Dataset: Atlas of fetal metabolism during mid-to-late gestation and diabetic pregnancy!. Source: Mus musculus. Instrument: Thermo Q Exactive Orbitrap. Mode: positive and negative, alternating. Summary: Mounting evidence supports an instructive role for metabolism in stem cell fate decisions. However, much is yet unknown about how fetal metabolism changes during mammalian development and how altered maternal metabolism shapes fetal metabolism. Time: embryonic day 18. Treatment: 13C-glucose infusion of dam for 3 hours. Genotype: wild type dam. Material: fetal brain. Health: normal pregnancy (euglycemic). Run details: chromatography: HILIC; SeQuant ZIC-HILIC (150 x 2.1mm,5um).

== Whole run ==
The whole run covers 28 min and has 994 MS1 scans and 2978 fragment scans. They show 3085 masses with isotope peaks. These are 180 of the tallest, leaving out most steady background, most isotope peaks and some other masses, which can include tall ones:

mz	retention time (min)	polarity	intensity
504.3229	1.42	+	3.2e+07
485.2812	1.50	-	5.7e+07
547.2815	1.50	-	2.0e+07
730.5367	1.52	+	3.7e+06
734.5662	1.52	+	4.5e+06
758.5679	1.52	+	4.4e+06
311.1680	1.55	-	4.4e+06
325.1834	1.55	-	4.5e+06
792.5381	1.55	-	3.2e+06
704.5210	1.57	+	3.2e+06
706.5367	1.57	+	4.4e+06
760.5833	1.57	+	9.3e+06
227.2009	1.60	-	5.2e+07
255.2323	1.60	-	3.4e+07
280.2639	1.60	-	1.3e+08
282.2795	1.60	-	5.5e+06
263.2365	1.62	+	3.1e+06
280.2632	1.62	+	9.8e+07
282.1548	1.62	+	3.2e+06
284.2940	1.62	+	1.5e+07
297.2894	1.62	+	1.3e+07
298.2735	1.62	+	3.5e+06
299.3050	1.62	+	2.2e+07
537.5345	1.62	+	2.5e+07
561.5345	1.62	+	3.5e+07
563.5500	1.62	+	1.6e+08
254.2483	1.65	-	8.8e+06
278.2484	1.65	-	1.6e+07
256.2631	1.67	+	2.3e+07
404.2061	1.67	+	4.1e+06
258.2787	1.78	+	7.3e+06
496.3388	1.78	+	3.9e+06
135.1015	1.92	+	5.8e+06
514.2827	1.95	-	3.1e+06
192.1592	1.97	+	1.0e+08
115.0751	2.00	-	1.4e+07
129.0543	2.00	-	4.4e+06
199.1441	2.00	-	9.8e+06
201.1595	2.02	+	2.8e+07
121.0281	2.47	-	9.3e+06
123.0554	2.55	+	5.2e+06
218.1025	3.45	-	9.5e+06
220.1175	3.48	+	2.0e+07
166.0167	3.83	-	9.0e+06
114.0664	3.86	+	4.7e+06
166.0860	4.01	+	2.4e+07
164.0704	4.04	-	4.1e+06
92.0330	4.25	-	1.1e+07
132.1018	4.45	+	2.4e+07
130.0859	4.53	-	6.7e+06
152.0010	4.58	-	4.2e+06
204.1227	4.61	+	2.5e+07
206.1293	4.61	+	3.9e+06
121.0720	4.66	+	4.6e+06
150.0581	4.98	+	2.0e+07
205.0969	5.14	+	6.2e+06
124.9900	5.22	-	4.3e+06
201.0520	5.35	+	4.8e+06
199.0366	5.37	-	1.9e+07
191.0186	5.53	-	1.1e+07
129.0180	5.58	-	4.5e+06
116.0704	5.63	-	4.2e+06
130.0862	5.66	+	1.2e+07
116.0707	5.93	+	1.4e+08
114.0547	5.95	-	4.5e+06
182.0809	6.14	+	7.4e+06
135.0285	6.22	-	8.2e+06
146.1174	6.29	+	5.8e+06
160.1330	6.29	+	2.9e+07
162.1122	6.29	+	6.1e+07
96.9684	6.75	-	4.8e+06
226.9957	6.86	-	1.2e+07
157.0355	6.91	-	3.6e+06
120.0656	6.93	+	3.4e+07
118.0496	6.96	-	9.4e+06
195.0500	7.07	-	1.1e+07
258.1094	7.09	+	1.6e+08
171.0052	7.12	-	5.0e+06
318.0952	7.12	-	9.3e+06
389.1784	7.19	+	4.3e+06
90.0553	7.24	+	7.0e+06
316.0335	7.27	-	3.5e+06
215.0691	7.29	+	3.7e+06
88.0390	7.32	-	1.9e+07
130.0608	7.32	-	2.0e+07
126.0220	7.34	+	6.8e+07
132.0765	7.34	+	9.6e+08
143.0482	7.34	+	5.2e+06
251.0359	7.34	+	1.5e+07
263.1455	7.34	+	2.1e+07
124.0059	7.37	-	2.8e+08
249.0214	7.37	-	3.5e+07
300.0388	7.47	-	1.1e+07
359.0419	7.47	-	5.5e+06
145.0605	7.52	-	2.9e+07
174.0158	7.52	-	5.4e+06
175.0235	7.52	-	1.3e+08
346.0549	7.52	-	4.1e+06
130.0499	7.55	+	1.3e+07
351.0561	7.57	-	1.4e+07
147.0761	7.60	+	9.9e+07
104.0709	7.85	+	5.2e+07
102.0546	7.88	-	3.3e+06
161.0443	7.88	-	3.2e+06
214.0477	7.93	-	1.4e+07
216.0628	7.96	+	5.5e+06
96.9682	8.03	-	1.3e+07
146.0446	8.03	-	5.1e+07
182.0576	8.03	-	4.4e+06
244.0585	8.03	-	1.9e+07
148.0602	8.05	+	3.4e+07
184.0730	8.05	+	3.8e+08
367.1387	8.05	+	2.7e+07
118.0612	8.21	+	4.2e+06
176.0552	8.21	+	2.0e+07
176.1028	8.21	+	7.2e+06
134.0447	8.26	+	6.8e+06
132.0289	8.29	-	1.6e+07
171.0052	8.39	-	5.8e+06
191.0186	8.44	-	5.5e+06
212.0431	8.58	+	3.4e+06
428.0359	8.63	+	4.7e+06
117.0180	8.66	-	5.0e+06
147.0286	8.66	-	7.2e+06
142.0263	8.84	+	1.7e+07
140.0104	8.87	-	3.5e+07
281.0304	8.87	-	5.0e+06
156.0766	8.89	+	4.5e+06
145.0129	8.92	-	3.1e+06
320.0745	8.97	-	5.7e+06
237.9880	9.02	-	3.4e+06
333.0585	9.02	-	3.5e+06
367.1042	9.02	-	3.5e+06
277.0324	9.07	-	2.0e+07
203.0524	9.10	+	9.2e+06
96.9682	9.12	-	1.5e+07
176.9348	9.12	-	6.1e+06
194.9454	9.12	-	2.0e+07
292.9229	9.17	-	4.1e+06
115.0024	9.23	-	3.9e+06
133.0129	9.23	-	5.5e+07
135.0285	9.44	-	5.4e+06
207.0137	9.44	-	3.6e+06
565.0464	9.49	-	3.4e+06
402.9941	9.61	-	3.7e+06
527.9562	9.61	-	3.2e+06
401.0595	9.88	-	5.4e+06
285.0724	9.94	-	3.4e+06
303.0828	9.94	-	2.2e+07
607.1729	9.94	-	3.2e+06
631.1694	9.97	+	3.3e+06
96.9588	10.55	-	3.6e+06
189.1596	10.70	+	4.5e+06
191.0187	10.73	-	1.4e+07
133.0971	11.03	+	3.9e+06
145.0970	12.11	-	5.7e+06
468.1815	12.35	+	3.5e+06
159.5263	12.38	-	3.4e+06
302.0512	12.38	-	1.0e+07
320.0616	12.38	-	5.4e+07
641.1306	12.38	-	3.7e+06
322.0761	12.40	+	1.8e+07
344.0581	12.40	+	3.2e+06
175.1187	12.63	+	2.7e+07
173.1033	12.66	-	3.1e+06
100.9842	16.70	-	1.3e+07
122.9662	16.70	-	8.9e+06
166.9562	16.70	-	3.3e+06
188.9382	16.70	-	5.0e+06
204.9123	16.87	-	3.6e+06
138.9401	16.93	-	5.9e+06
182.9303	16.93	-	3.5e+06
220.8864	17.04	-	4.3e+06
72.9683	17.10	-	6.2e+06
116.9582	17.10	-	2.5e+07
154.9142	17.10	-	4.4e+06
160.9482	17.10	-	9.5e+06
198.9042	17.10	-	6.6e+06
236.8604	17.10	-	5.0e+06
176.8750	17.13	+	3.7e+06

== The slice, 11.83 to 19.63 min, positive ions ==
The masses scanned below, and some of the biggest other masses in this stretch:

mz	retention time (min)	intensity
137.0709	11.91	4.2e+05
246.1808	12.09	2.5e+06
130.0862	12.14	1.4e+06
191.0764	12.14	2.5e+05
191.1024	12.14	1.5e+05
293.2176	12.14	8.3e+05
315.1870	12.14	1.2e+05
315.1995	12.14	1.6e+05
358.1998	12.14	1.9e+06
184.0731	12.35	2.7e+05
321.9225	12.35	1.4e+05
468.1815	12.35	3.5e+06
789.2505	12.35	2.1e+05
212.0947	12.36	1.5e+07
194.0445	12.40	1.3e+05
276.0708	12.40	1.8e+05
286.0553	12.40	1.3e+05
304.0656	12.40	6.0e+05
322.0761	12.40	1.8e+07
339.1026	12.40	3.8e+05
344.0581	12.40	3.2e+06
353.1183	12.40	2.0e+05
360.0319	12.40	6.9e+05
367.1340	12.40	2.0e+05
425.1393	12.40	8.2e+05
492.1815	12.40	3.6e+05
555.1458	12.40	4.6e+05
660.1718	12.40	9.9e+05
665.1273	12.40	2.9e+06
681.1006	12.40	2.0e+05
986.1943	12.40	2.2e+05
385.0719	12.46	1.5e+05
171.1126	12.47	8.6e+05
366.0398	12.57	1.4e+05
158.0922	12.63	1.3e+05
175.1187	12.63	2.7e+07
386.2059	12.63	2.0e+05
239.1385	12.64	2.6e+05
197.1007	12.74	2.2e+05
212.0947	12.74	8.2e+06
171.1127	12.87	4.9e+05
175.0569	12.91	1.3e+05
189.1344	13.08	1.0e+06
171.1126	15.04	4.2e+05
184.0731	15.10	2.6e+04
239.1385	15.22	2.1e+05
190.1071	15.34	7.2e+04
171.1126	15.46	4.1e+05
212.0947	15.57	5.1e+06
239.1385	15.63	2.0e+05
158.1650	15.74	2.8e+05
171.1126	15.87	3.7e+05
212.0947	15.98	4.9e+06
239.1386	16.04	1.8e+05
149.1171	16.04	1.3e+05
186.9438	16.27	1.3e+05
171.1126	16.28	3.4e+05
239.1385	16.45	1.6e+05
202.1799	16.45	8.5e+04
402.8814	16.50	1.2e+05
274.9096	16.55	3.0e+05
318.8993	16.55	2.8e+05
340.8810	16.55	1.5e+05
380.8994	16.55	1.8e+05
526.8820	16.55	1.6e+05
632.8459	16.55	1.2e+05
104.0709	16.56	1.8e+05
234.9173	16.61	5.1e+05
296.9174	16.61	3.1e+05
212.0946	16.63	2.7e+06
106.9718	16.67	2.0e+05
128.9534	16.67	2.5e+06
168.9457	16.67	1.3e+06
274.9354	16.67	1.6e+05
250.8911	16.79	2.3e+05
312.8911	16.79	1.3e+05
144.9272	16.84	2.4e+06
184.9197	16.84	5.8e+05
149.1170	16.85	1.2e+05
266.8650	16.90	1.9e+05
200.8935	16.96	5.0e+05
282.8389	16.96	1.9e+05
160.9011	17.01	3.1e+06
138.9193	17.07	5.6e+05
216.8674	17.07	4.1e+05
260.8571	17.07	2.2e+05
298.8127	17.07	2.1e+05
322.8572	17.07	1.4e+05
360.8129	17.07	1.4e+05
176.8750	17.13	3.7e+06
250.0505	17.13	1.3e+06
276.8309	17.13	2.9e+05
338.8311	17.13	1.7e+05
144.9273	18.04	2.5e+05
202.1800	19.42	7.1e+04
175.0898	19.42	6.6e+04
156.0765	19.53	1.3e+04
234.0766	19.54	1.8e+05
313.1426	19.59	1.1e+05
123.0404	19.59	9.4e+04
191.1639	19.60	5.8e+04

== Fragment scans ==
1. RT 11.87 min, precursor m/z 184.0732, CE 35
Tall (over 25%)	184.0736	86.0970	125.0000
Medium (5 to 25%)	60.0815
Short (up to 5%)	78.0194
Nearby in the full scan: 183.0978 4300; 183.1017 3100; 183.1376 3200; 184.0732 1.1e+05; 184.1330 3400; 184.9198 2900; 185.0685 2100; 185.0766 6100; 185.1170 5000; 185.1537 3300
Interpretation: [M]+ of C5H15NO4P: Phosphocholine, C[N+](C)(C)CCOP(=O)([O-])O. (p = 0.96).
Possible structures for C5H14NO4P [M]+ (probability):
  0.96 Phosphocholine, C[N+](C)(C)CCOP(=O)([O-])O
  0.04 something else
Assigned peaks:
  60.0815 C3H10N+ protonated trimethylamine
  86.0970 C5H12N+
  125.0000 C2H6O4P+
  184.0736 C5H15NO4P+ (precursor)

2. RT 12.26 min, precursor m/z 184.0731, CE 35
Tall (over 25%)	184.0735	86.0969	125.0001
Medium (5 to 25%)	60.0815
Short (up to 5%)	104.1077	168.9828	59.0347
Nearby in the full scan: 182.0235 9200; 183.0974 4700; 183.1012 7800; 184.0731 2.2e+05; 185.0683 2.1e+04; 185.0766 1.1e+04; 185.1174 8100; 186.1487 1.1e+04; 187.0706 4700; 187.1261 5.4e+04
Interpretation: [M]+ of C5H15NO4P: Phosphocholine, C[N+](C)(C)CCOP(=O)([O-])O. (p = 0.96).
Possible structures for C5H14NO4P [M]+ (probability):
  0.96 Phosphocholine, C[N+](C)(C)CCOP(=O)([O-])O
  0.04 something else
Assigned peaks:
  60.0815 C3H10N+ protonated trimethylamine
  86.0969 C5H12N+
  104.1077 C5H14NO+ choline
  125.0001 C2H6O4P+
  184.0735 C5H15NO4P+ (precursor)

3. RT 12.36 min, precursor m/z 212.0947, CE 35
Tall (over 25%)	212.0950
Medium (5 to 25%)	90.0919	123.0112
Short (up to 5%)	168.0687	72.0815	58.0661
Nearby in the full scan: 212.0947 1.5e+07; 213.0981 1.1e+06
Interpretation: Composition C7H18NO4S+; not identified further. (p = 1.00).
Assigned peaks:
  58.0661 C3H8N+
  72.0815 C4H10N+
  90.0919 C4H12NO+
  123.0112 C3H7O3S+
  168.0687 C5H14NO3S+
  212.0950 C7H18NO4S+ (precursor)

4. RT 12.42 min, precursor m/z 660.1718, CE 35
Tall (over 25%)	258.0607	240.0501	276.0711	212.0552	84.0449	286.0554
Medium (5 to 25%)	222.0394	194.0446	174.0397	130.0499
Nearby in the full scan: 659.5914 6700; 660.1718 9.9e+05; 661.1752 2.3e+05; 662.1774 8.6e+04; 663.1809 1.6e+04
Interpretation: Likely formula C11H15NO10 ([2M+NH4]+, ion C22H34N3O20+). This ion alone may not settle the call. (p = 0.93).
Assigned peaks:
  84.0449 C4H6NO+
  130.0499 C5H8NO3+
  174.0397 C6H8NO5+
  194.0446 C9H8NO4+
  212.0552 C9H10NO5+
  222.0394 C10H8NO5+
  240.0501 C10H10NO6+
  258.0607 C10H12NO7+
  276.0711 C10H14NO8+
  286.0554 C11H12NO8+

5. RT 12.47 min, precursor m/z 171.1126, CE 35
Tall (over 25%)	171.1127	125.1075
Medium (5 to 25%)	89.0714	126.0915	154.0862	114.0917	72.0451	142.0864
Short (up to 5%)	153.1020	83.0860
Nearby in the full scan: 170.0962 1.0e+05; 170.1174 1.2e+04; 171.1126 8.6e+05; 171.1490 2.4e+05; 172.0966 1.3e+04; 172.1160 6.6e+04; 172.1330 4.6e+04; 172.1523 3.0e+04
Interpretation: Composition C8H15N2O2+; not identified further. (p = 0.99).
Possible structures for C8H14N2O2 [M+H]+ (probability):
  0.10 1,5-diazecane-2,6-dione, O=C1CCCCNC(=O)CCN1
  0.90 something else
Assigned peaks:
  72.0451 C3H6NO+
  83.0860 C6H11+
  89.0714 C3H9N2O+
  114.0917 C6H12NO+
  125.1075 C7H13N2+
  126.0915 C7H12NO+
  142.0864 C7H12NO2+
  153.1020 C8H13N2O+
  154.0862 C8H12NO2+
  171.1127 C8H15N2O2+ (precursor)

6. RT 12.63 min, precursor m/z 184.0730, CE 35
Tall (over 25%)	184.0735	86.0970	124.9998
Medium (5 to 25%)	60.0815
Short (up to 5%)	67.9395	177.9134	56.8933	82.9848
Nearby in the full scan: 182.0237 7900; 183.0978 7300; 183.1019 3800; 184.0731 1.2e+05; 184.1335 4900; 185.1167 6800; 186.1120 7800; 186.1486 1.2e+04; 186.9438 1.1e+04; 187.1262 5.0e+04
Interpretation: [M]+ of C5H15NO4P: Phosphocholine, C[N+](C)(C)CCOP(=O)([O-])O. (p = 0.94).
Possible structures for C5H14NO4P [M]+ (probability):
  0.94 Phosphocholine, C[N+](C)(C)CCOP(=O)([O-])O
  0.06 something else
Assigned peaks:
  60.0815 C3H10N+ protonated trimethylamine
  86.0970 C5H12N+
  124.9998 C2H6O4P+
  184.0735 C5H15NO4P+ (precursor)

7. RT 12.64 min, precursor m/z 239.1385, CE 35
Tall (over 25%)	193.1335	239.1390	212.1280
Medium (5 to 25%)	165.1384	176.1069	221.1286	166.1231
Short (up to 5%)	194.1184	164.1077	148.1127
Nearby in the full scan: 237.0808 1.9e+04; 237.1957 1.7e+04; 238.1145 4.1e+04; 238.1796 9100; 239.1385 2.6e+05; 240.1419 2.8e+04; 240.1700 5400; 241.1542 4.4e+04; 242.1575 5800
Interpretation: Composition C12H19N2O3+; not identified further. (p = 0.98).
Possible structures for C12H18N2O3 [M+H]+ (probability):
  0.04 O=C(O)C1C2CNCC(C2)C2CCCC(=O)N21
  0.04 2-amino-6-(2-formyl-5-methylpyrrol-1-yl)hexanoic acid, Cc1ccc(C=O)n1CCCCC(N)C(=O)O (in silico)
  0.03 O=C(O)C1CC2(CN1)CC1(CCCC1)NC2=O
  0.89 something else
Assigned peaks:
  148.1127 C10H14N+
  164.1077 C10H14NO+
  165.1384 C10H17N2+
  166.1231 C10H16NO+
  176.1069 C11H14NO+
  193.1335 C11H17N2O+
  194.1184 C11H16NO2+
  212.1280 C11H18NO3+
  221.1286 C12H17N2O2+
  239.1390 C12H19N2O3+ (precursor)

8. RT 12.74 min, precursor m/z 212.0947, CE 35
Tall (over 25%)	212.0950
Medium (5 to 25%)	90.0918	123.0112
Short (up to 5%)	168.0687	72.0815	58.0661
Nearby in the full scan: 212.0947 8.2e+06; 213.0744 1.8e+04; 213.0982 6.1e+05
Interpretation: Composition C7H18NO4S+; not identified further. (p = 1.00).
Assigned peaks:
  58.0661 C3H8N+
  72.0815 C4H10N+
  90.0918 C4H12NO+
  123.0112 C3H7O3S+
  168.0687 C5H14NO3S+
  212.0950 C7H18NO4S+ (precursor)

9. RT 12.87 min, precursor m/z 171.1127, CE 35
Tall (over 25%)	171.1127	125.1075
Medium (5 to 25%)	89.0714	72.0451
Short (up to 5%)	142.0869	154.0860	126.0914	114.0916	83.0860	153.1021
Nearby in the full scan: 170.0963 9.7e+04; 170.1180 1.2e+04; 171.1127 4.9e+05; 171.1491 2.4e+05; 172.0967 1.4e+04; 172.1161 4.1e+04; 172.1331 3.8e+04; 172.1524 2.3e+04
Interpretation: Composition C8H15N2O2+; not identified further. (p = 0.99).
Possible structures for C8H14N2O2 [M+H]+ (probability):
  0.10 1,5-diazecane-2,6-dione, O=C1CCCCNC(=O)CCN1
  0.90 something else
Assigned peaks:
  72.0451 C3H6NO+
  83.0860 C6H11+
  89.0714 C3H9N2O+
  114.0916 C6H12NO+
  125.1075 C7H13N2+
  126.0914 C7H12NO+
  142.0869 C7H12NO2+
  153.1021 C8H13N2O+
  154.0860 C8H12NO2+
  171.1127 C8H15N2O2+ (precursor)

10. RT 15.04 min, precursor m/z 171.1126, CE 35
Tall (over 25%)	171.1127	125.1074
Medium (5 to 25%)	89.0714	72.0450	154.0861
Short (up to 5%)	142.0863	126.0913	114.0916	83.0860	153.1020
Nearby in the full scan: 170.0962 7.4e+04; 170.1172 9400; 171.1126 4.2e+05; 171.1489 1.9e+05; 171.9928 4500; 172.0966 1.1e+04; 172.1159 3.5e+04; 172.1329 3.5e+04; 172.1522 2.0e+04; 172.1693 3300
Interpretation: Composition C8H15N2O2+; not identified further. (p = 0.99).
Possible structures for C8H14N2O2 [M+H]+ (probability):
  0.10 1,5-diazecane-2,6-dione, O=C1CCCCNC(=O)CCN1
  0.90 something else
Assigned peaks:
  72.0450 C3H6NO+
  83.0860 C6H11+
  89.0714 C3H9N2O+
  114.0916 C6H12NO+
  125.1074 C7H13N2+
  126.0913 C7H12NO+
  142.0863 C7H12NO2+
  153.1020 C8H13N2O+
  154.0861 C8H12NO2+
  171.1127 C8H15N2O2+ (precursor)

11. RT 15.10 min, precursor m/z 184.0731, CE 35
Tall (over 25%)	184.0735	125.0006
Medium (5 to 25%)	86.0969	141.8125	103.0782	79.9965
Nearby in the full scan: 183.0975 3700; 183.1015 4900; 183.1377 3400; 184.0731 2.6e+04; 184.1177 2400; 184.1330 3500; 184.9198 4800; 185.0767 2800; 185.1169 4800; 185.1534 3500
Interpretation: Composition C5H15NO4P+; not identified further. (p = 0.92).
Assigned peaks:
  86.0969 C5H12N+
  125.0006 C2H6O4P+
  184.0735 C5H15NO4P+ (precursor)

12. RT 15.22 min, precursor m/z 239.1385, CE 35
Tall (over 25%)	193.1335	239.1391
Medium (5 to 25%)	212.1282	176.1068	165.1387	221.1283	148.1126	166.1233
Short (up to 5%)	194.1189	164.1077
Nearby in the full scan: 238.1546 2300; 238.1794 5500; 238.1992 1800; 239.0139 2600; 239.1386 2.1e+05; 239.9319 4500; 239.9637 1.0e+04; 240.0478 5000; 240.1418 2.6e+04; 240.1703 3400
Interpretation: Composition C12H19N2O3+; not identified further. (p = 0.98).
Possible structures for C12H18N2O3 [M+H]+ (probability):
  0.04 O=C(O)C1C2CNCC(C2)C2CCCC(=O)N21
  0.04 2-amino-6-(2-formyl-5-methylpyrrol-1-yl)hexanoic acid, Cc1ccc(C=O)n1CCCCC(N)C(=O)O (in silico)
  0.03 O=C(O)C1CC2(CN1)CC1(CCCC1)NC2=O
  0.89 something else
Assigned peaks:
  148.1126 C10H14N+
  164.1077 C10H14NO+
  165.1387 C10H17N2+
  166.1233 C10H16NO+
  176.1068 C11H14NO+
  193.1335 C11H17N2O+
  212.1282 C11H18NO3+
  221.1283 C12H17N2O2+
  239.1391 C12H19N2O3+ (precursor)

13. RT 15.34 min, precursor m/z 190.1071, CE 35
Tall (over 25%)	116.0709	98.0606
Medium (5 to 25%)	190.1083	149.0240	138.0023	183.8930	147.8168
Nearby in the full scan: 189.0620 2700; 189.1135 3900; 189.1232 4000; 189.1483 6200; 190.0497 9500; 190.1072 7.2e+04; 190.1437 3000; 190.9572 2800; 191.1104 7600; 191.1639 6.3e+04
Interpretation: Composition C8H16NO4+; not identified further. (p = 1.00).
Assigned peaks:
  98.0606 C5H8NO+
  116.0709 C5H10NO2+
  190.1083 C8H16NO4+ (precursor)

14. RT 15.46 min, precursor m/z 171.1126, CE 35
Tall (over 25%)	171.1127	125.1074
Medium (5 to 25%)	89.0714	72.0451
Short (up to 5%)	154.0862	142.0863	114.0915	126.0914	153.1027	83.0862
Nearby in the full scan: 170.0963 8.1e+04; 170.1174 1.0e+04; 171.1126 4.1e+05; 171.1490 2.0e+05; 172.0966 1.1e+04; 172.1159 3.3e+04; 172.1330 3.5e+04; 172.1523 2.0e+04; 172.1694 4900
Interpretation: Composition C8H15N2O2+; not identified further. (p = 0.99).
Possible structures for C8H14N2O2 [M+H]+ (probability):
  0.10 1,5-diazecane-2,6-dione, O=C1CCCCNC(=O)CCN1
  0.90 something else
Assigned peaks:
  72.0451 C3H6NO+
  83.0862 C6H11+
  89.0714 C3H9N2O+
  114.0915 C6H12NO+
  125.1074 C7H13N2+
  126.0914 C7H12NO+
  142.0863 C7H12NO2+
  153.1027 C8H13N2O+
  154.0862 C8H12NO2+
  171.1127 C8H15N2O2+ (precursor)

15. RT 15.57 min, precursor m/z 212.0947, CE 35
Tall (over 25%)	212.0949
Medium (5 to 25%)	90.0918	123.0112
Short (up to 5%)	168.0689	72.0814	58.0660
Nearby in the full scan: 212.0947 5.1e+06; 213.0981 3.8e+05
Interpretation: Composition C7H18NO4S+; not identified further. (p = 1.00).
Assigned peaks:
  58.0660 C3H8N+
  72.0814 C4H10N+
  90.0918 C4H12NO+
  123.0112 C3H7O3S+
  168.0689 C5H14NO3S+
  212.0949 C7H18NO4S+ (precursor)

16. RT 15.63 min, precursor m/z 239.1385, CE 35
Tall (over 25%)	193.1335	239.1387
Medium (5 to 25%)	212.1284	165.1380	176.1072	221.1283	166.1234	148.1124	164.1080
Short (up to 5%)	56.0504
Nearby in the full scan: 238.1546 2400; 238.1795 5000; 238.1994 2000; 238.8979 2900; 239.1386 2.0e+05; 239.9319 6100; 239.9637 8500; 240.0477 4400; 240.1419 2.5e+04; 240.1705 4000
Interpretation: Composition C12H19N2O3+; not identified further. (p = 0.98).
Possible structures for C12H18N2O3 [M+H]+ (probability):
  0.04 O=C(O)C1C2CNCC(C2)C2CCCC(=O)N21
  0.04 2-amino-6-(2-formyl-5-methylpyrrol-1-yl)hexanoic acid, Cc1ccc(C=O)n1CCCCC(N)C(=O)O (in silico)
  0.03 O=C(O)C1CC2(CN1)CC1(CCCC1)NC2=O
  0.89 something else
Assigned peaks:
  56.0504 C3H6N+
  148.1124 C10H14N+
  164.1080 C10H14NO+
  165.1380 C10H17N2+
  166.1234 C10H16NO+
  176.1072 C11H14NO+
  193.1335 C11H17N2O+
  212.1284 C11H18NO3+
  221.1283 C12H17N2O2+
  239.1387 C12H19N2O3+ (precursor)

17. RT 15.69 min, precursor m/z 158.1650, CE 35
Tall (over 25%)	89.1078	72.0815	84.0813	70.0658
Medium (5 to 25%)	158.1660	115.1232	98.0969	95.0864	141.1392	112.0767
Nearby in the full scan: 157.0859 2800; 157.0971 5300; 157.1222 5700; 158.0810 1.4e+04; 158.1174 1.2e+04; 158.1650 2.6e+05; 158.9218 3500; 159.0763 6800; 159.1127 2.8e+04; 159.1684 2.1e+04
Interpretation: Likely formula C8H19N3 ([M+H]+, ion C8H20N3+). (p = 0.95). Class: Organonitrogen compounds.
Possible structures for C8H19N3 [M+H]+ (probability):
  0.15 NCC=CCNCCCCN (in silico)
  0.03 CNCCCNCC=CCN (in silico)
  0.82 something else
Assigned peaks:
  70.0658 C4H8N+
  72.0815 C4H10N+
  84.0813 C5H10N+
  89.1078 C4H13N2+
  98.0969 C6H12N+
  115.1232 C6H15N2+
  141.1392 C8H17N2+
  158.1660 C8H20N3+ (precursor)

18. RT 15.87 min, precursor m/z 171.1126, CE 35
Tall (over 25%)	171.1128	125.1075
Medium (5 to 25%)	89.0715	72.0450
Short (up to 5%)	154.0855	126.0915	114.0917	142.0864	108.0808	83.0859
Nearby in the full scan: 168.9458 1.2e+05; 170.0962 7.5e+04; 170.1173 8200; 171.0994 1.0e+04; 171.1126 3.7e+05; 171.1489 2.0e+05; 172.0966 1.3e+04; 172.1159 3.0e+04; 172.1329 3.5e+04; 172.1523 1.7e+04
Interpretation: Composition C8H15N2O2+; not identified further. (p = 0.99).
Possible structures for C8H14N2O2 [M+H]+ (probability):
  0.10 1,5-diazecane-2,6-dione, O=C1CCCCNC(=O)CCN1
  0.90 something else
Assigned peaks:
  72.0450 C3H6NO+
  83.0859 C6H11+
  89.0715 C3H9N2O+
  108.0808 C7H10N+
  114.0917 C6H12NO+
  125.1075 C7H13N2+
  126.0915 C7H12NO+
  142.0864 C7H12NO2+
  154.0855 C8H12NO2+
  171.1128 C8H15N2O2+ (precursor)

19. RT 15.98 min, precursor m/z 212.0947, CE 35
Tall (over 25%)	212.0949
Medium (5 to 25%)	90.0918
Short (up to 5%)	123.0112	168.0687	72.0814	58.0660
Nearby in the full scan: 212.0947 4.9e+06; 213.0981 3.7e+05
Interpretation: Composition C7H18NO4S+; not identified further. (p = 1.00).
Assigned peaks:
  58.0660 C3H8N+
  72.0814 C4H10N+
  90.0918 C4H12NO+
  123.0112 C3H7O3S+
  168.0687 C5H14NO3S+
  212.0949 C7H18NO4S+ (precursor)

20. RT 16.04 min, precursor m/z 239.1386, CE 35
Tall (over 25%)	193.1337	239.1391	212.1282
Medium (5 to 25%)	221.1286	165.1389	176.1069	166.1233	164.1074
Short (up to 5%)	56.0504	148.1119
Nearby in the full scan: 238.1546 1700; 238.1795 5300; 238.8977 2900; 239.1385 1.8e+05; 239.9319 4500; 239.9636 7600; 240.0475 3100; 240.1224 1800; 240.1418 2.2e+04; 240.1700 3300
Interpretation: Composition C12H19N2O3+; not identified further. (p = 0.98).
Possible structures for C12H18N2O3 [M+H]+ (probability):
  0.04 O=C(O)C1C2CNCC(C2)C2CCCC(=O)N21
  0.04 2-amino-6-(2-formyl-5-methylpyrrol-1-yl)hexanoic acid, Cc1ccc(C=O)n1CCCCC(N)C(=O)O (in silico)
  0.03 O=C(O)C1CC2(CN1)CC1(CCCC1)NC2=O
  0.89 something else
Assigned peaks:
  56.0504 C3H6N+
  148.1119 C10H14N+
  164.1074 C10H14NO+
  165.1389 C10H17N2+
  166.1233 C10H16NO+
  176.1069 C11H14NO+
  193.1337 C11H17N2O+
  212.1282 C11H18NO3+
  221.1286 C12H17N2O2+
  239.1391 C12H19N2O3+ (precursor)

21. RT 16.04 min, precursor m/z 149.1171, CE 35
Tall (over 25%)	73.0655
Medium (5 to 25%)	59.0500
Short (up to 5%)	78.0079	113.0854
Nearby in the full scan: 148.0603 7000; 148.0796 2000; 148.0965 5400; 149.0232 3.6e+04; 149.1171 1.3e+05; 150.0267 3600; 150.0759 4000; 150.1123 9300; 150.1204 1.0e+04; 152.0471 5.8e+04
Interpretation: Composition C7H17O3+; not identified further. (p = 0.99). Class: Organooxygen compounds.
Assigned peaks:
  59.0500 C3H7O+
  73.0655 C4H9O+

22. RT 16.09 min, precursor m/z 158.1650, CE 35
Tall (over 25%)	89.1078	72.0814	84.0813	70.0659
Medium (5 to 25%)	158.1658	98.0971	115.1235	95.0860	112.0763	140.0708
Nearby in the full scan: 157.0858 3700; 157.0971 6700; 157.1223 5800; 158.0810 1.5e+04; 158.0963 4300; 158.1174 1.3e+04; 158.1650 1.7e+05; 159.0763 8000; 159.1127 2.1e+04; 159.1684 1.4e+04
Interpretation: Likely formula C8H19N3 ([M+H]+, ion C8H20N3+). (p = 0.96).
Possible structures for C8H19N3 [M+H]+ (probability):
  0.15 NCC=CCNCCCCN (in silico)
  0.03 CNCCCNCC=CCN (in silico)
  0.82 something else
Assigned peaks:
  70.0659 C4H8N+
  72.0814 C4H10N+
  84.0813 C5H10N+
  89.1078 C4H13N2+
  98.0971 C6H12N+
  115.1235 C6H15N2+
  158.1658 C8H20N3+ (precursor)

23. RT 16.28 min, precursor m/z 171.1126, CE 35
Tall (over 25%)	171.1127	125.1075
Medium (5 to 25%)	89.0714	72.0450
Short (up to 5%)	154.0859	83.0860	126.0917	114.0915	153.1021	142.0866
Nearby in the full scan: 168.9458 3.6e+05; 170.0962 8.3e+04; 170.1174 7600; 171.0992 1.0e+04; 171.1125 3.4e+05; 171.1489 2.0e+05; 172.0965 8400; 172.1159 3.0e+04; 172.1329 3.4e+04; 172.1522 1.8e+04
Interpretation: Composition C8H15N2O2+; not identified further. (p = 0.99).
Possible structures for C8H14N2O2 [M+H]+ (probability):
  0.10 1,5-diazecane-2,6-dione, O=C1CCCCNC(=O)CCN1
  0.90 something else
Assigned peaks:
  72.0450 C3H6NO+
  83.0860 C6H11+
  89.0714 C3H9N2O+
  114.0915 C6H12NO+
  125.1075 C7H13N2+
  126.0917 C7H12NO+
  142.0866 C7H12NO2+
  153.1021 C8H13N2O+
  154.0859 C8H12NO2+
  171.1127 C8H15N2O2+ (precursor)

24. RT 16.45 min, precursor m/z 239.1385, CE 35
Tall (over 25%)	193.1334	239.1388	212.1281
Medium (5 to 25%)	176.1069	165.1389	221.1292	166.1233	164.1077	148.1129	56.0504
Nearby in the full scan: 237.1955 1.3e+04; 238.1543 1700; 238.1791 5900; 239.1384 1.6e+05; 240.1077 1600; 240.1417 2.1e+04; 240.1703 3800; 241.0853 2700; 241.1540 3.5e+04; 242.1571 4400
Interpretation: Composition C12H19N2O3+; not identified further. (p = 0.98). Class: Carboxylic acids and derivatives.
Possible structures for C12H18N2O3 [M+H]+ (probability):
  0.04 O=C(O)C1C2CNCC(C2)C2CCCC(=O)N21
  0.04 2-amino-6-(2-formyl-5-methylpyrrol-1-yl)hexanoic acid, Cc1ccc(C=O)n1CCCCC(N)C(=O)O (in silico)
  0.03 O=C(O)C1CC2(CN1)CC1(CCCC1)NC2=O
  0.89 something else
Assigned peaks:
  56.0504 C3H6N+
  148.1129 C10H14N+
  164.1077 C10H14NO+
  165.1389 C10H17N2+
  166.1233 C10H16NO+
  176.1069 C11H14NO+
  193.1334 C11H17N2O+
  212.1281 C11H18NO3+
  221.1292 C12H17N2O2+
  239.1388 C12H19N2O3+ (precursor)

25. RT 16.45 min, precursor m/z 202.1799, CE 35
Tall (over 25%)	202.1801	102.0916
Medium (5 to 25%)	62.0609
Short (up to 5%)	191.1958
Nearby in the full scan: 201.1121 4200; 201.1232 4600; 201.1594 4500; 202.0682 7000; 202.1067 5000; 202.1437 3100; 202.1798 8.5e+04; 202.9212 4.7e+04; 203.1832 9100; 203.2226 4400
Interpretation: Composition C11H24NO2+; not identified further. (p = 0.98).
Possible structures for C11H23NO2 [M+H]+ (probability):
  0.34 4-Hydroxy-1-(2-hydroxyethyl)-2,2,6,6-tetramethylpiperidine, CC1(C)CC(O)CC(C)(C)N1CCO
  0.66 something else
Assigned peaks:
  62.0609 C2H8NO+
  102.0916 C5H12NO+
  202.1801 C11H24NO2+ (precursor)

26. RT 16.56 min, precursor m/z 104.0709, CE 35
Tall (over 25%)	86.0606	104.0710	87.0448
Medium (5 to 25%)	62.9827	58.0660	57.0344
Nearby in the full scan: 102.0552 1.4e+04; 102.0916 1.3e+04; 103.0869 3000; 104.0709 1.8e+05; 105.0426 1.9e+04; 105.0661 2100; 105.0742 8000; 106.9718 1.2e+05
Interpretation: Composition C4H10NO2+; not identified further. (p = 0.96).
Assigned peaks:
  57.0344 C3H5O+
  58.0660 C3H8N+
  86.0606 C4H8NO+
  87.0448 C4H7O2+
  104.0710 C4H10NO2+ (precursor)

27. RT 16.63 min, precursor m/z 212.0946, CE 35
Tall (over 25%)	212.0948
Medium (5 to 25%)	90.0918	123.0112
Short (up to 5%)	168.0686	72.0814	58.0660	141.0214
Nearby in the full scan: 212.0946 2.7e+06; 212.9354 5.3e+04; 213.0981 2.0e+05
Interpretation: Composition C7H18NO4S+; not identified further. (p = 1.00).
Assigned peaks:
  58.0660 C3H8N+
  72.0814 C4H10N+
  90.0918 C4H12NO+
  123.0112 C3H7O3S+
  141.0214 C3H9O4S+
  168.0686 C5H14NO3S+
  212.0948 C7H18NO4S+ (precursor)

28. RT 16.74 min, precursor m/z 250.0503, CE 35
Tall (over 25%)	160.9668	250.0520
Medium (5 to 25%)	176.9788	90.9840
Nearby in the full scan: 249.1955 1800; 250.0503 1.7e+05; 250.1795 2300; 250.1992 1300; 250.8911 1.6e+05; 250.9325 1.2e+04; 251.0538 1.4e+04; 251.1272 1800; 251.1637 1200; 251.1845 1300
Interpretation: Composition C7H17KNO4S+; not identified further. This ion alone may not settle the call. (p = 0.98).
Assigned peaks:
  90.9840 C2H3O2S+
  160.9668 C3H6KO3S+
  250.0520 C7H17KNO4S+ (precursor)

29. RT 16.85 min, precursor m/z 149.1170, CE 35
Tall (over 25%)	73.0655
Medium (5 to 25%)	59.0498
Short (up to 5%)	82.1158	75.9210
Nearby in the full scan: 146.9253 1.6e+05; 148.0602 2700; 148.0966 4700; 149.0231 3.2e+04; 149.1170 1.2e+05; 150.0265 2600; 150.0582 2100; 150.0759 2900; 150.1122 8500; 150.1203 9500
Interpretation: Composition C7H17O3+; not identified further. (p = 0.99).
Assigned peaks:
  59.0498 C3H7O+
  73.0655 C4H9O+

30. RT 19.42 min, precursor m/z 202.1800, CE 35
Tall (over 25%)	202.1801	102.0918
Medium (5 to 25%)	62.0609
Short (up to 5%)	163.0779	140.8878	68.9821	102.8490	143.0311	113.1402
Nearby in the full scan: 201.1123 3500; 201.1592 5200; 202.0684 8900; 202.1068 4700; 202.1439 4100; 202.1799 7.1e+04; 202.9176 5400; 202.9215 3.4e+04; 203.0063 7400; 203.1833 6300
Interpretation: [M+H]+ of C11H23NO2, probably 4-Hydroxy-1-(2-hydroxyethyl)-2,2,6,6-tetramethylpiperidine, CC1(C)CC(O)CC(C)(C)N1CCO. (p = 0.72).
Possible structures for C11H23NO2 [M+H]+ (probability):
  0.72 4-Hydroxy-1-(2-hydroxyethyl)-2,2,6,6-tetramethylpiperidine, CC1(C)CC(O)CC(C)(C)N1CCO
  0.28 something else
Assigned peaks:
  62.0609 C2H8NO+
  102.0918 C5H12NO+
  202.1801 C11H24NO2+ (precursor)

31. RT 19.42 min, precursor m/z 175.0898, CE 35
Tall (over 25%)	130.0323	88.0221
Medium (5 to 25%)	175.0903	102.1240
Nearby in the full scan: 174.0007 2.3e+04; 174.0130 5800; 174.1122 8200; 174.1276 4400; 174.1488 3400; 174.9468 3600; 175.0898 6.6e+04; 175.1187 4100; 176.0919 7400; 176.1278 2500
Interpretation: Tentatively N,N-dimethylmorpholine-4-carbothioamide, CN(C)C(=S)N1CCOCC1 (C7H14N2OS, [M+H]+). This scan alone may not settle the call. (p = 0.55).
Possible structures for C7H14N2OS [M+H]+ (probability):
  0.55 N,N-dimethylmorpholine-4-carbothioamide, CN(C)C(=S)N1CCOCC1
  0.45 something else
Assigned peaks:
  88.0221 C3H6NS+
  130.0323 C5H8NOS+
  175.0903 C7H15N2OS+ (precursor)

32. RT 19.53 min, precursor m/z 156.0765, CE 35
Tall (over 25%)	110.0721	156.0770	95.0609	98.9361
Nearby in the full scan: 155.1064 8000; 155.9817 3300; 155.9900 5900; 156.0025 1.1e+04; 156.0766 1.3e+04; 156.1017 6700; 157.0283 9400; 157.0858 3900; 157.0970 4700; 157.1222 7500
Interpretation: Likely formula C6H9N3O2 ([M+H]+, ion C6H10N3O2+). (p = 0.77) The spectrum may be mixed.
Possible structures for C6H9N3O2 [M+H]+ (probability):
  0.38 histidine, NC(Cc1c[nH]cn1)C(=O)O
  0.08 3-Imidazolyl-alanine, NC(Cc1ncc[nH]1)C(=O)O
  0.04 Cc1ncc(N)n1CC(=O)O (in silico)
  0.50 something else
Assigned peaks:
  95.0609 C5H7N2+
  110.0721 C5H8N3+
  156.0770 C6H10N3O2+ (precursor)

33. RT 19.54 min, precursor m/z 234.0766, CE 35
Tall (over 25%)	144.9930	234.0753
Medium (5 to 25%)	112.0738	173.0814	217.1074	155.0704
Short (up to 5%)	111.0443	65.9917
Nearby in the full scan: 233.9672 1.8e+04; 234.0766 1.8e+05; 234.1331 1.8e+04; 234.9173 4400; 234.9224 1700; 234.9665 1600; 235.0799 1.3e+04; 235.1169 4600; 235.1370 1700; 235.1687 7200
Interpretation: Tentatively C[N+](C)(CCO)CCCS(=O)(=O)[O-] (C7H17NO4S, [M+Na]+). (p = 0.59).
Possible structures for C7H17NO4S [M+Na]+ (probability):
  0.59 C[N+](C)(CCO)CCCS(=O)(=O)[O-]
  0.41 something else
Assigned peaks:
  111.0443 C6H7O2+
  112.0738 C4H11NNaO+
  144.9930 C3H6NaO3S+
  234.0753 C7H17NNaO4S+ (precursor)

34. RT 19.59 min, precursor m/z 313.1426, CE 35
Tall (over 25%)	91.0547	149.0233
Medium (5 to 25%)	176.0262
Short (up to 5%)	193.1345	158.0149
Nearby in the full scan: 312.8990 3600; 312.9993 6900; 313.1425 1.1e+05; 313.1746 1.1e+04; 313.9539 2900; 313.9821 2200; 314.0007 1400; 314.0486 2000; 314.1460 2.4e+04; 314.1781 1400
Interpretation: Likely Benzyl butyl phthalate, CCCCOC(=O)c1ccccc1C(=O)OCc1ccccc1 or a close isomer (C19H20O4, [M+H]+). (p = 0.86). Class: Benzene and substituted derivatives.
Assigned peaks:
  91.0547 C7H7+
  149.0233 C8H5O3+

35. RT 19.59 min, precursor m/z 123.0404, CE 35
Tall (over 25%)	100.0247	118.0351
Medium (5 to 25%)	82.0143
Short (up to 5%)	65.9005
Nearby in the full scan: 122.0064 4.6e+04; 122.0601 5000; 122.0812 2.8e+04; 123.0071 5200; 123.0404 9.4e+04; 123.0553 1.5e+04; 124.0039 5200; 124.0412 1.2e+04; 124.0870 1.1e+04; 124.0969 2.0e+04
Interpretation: Probably not a sample metabolite as such: magnesium adduct ion, MgC4H7N2O+. (p = 0.90)

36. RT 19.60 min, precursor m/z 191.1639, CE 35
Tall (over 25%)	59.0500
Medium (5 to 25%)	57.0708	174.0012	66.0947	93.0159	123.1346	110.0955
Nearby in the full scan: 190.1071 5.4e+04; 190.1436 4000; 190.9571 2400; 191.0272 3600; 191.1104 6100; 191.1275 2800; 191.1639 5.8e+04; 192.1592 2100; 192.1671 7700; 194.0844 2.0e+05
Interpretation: Likely formula C10H22O3 ([M+H]+, ion C10H23O3+). This scan alone may not settle the call. (p = 0.92).
Assigned peaks:
  57.0708 C4H9+
  59.0500 C3H7O+

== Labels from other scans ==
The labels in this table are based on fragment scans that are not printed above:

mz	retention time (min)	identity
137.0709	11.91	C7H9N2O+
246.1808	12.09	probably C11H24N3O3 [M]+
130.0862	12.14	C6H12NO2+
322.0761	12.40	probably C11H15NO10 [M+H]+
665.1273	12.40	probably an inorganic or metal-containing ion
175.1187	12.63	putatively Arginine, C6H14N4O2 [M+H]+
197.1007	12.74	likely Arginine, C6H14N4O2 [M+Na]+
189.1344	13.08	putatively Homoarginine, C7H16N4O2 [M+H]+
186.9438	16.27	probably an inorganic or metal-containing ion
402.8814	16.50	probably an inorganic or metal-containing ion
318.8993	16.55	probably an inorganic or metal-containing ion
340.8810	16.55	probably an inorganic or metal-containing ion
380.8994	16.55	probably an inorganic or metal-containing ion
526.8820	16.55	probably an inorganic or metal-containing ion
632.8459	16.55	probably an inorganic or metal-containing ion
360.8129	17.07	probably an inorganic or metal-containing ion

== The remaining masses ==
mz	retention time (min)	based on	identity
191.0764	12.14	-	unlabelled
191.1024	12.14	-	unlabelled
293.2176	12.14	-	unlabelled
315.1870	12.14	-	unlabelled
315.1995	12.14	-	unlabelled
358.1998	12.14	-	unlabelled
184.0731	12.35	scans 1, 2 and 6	Phosphocholine, C5H15NO4P [M]+
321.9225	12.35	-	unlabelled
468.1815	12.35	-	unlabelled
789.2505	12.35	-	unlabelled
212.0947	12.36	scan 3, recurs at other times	C7H18NO4S+ (perhaps background, or a peak's tail)
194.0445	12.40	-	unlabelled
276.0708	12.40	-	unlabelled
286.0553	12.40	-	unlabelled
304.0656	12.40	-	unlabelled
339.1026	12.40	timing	probably [M+NH4]+ of the molecule that gives 322.0761 (C11H15NO10)
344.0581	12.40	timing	probably [M+Na]+ of the molecule that gives 322.0761 (C11H15NO10)
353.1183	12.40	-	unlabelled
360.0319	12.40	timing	probably [M+K]+ of the molecule that gives 322.0761 (C11H15NO10)
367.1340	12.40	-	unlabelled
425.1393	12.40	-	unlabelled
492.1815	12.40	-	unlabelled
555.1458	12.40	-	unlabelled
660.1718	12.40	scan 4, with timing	probably [2M+NH4]+ of the molecule that gives 322.0761 (C11H15NO10)
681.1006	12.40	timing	probably [2M+K]+ of the molecule that gives 322.0761 (C11H15NO10)
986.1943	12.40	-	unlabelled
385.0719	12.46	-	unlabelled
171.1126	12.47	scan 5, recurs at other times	C8H15N2O2+ (perhaps background, or a peak's tail)
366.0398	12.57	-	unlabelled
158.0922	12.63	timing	probably [M+H-NH3]+ of the molecule that gives 175.1187 (putatively Arginine)
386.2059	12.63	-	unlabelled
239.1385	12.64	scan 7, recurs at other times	C12H19N2O3+ (perhaps background, or a peak's tail)
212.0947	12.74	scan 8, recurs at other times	C7H18NO4S+ (perhaps background, or a peak's tail)
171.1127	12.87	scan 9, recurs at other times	C8H15N2O2+ (perhaps background, or a peak's tail)
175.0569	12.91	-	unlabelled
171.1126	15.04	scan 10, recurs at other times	C8H15N2O2+ (perhaps background, or a peak's tail)
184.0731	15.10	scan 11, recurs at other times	C5H15NO4P+ (perhaps background, or a peak's tail)
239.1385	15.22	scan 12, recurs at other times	C12H19N2O3+ (perhaps background, or a peak's tail)
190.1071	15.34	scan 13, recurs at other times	C8H16NO4+ (perhaps background, or a peak's tail)
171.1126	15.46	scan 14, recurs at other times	C8H15N2O2+ (perhaps background, or a peak's tail)
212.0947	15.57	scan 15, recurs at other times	C7H18NO4S+ (perhaps background, or a peak's tail)
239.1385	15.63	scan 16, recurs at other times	C12H19N2O3+ (perhaps background, or a peak's tail)
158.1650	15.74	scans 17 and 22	probably C8H19N3 [M+H]+
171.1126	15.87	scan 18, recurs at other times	C8H15N2O2+ (perhaps background, or a peak's tail)
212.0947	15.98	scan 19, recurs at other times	C7H18NO4S+ (perhaps background, or a peak's tail)
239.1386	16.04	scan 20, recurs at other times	C12H19N2O3+ (perhaps background, or a peak's tail)
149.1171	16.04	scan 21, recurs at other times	C7H17O3+ (perhaps background, or a peak's tail)
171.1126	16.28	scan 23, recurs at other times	C8H15N2O2+ (perhaps background, or a peak's tail)
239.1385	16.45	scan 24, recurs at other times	C12H19N2O3+ (perhaps background, or a peak's tail)
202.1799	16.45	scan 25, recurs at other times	C11H24NO2+ (perhaps background, or a peak's tail)
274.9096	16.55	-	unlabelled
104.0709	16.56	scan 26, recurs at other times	C4H10NO2+ (perhaps background, or a peak's tail)
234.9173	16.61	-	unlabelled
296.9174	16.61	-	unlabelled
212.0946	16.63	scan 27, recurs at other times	C7H18NO4S+ (perhaps background, or a peak's tail)
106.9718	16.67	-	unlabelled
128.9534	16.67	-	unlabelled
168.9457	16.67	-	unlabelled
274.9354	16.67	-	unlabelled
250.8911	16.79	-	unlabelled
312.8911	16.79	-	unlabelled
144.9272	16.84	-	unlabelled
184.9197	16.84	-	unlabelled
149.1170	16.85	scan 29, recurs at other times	C7H17O3+ (perhaps background, or a peak's tail)
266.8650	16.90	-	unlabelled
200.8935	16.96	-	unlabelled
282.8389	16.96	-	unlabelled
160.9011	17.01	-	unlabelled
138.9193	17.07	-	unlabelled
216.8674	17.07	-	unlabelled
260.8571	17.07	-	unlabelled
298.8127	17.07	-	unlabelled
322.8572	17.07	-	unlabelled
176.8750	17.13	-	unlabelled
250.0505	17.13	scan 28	probably C7H17KNO4S+
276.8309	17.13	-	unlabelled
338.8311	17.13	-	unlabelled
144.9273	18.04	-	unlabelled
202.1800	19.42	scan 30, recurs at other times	likely 4-Hydroxy-1-(2-hydroxyethyl)-2,2,6,6-tetramethylpiperidine, C11H23NO2 [M+H]+, usually a lab contaminant (perhaps background, or a peak's tail)
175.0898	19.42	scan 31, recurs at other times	tentatively N,N-dimethylmorpholine-4-carbothioamide, C7H14N2OS [M+H]+ (perhaps background, or a peak's tail)
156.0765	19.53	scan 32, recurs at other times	probably C6H9N3O2 [M+H]+ (the spectrum may be mixed) (perhaps background, or a peak's tail)
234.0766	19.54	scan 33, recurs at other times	tentatively C[N+](C)(CCO)CCCS(=O)(=O)[O-], C7H17NO4S [M+Na]+, usually a lab contaminant (perhaps background, or a peak's tail)
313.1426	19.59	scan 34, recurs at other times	likely Benzyl butyl phthalate or an isomer, C19H20O4 [M+H]+, usually a lab contaminant (perhaps background, or a peak's tail)
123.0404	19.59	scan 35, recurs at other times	probably a magnesium adduct ion (perhaps background, or a peak's tail)
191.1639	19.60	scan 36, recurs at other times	probably C10H22O3 [M+H]+ (perhaps background, or a peak's tail)

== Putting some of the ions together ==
- At 12.40 min, 6 masses probably come from one molecule, C11H15NO10: 322.0761 [M+H]+, 344.0581 [M+Na]+, 339.1026 [M+NH4]+, 360.0319 [M+K]+, 660.1718 [2M+NH4]+ and 681.1006 [2M+K]+.
- At 12.63 min, 2 masses probably come from one molecule, putatively Arginine (C6H14N4O2): 175.1187 [M+H]+ and 158.0922 [M+H-NH3]+.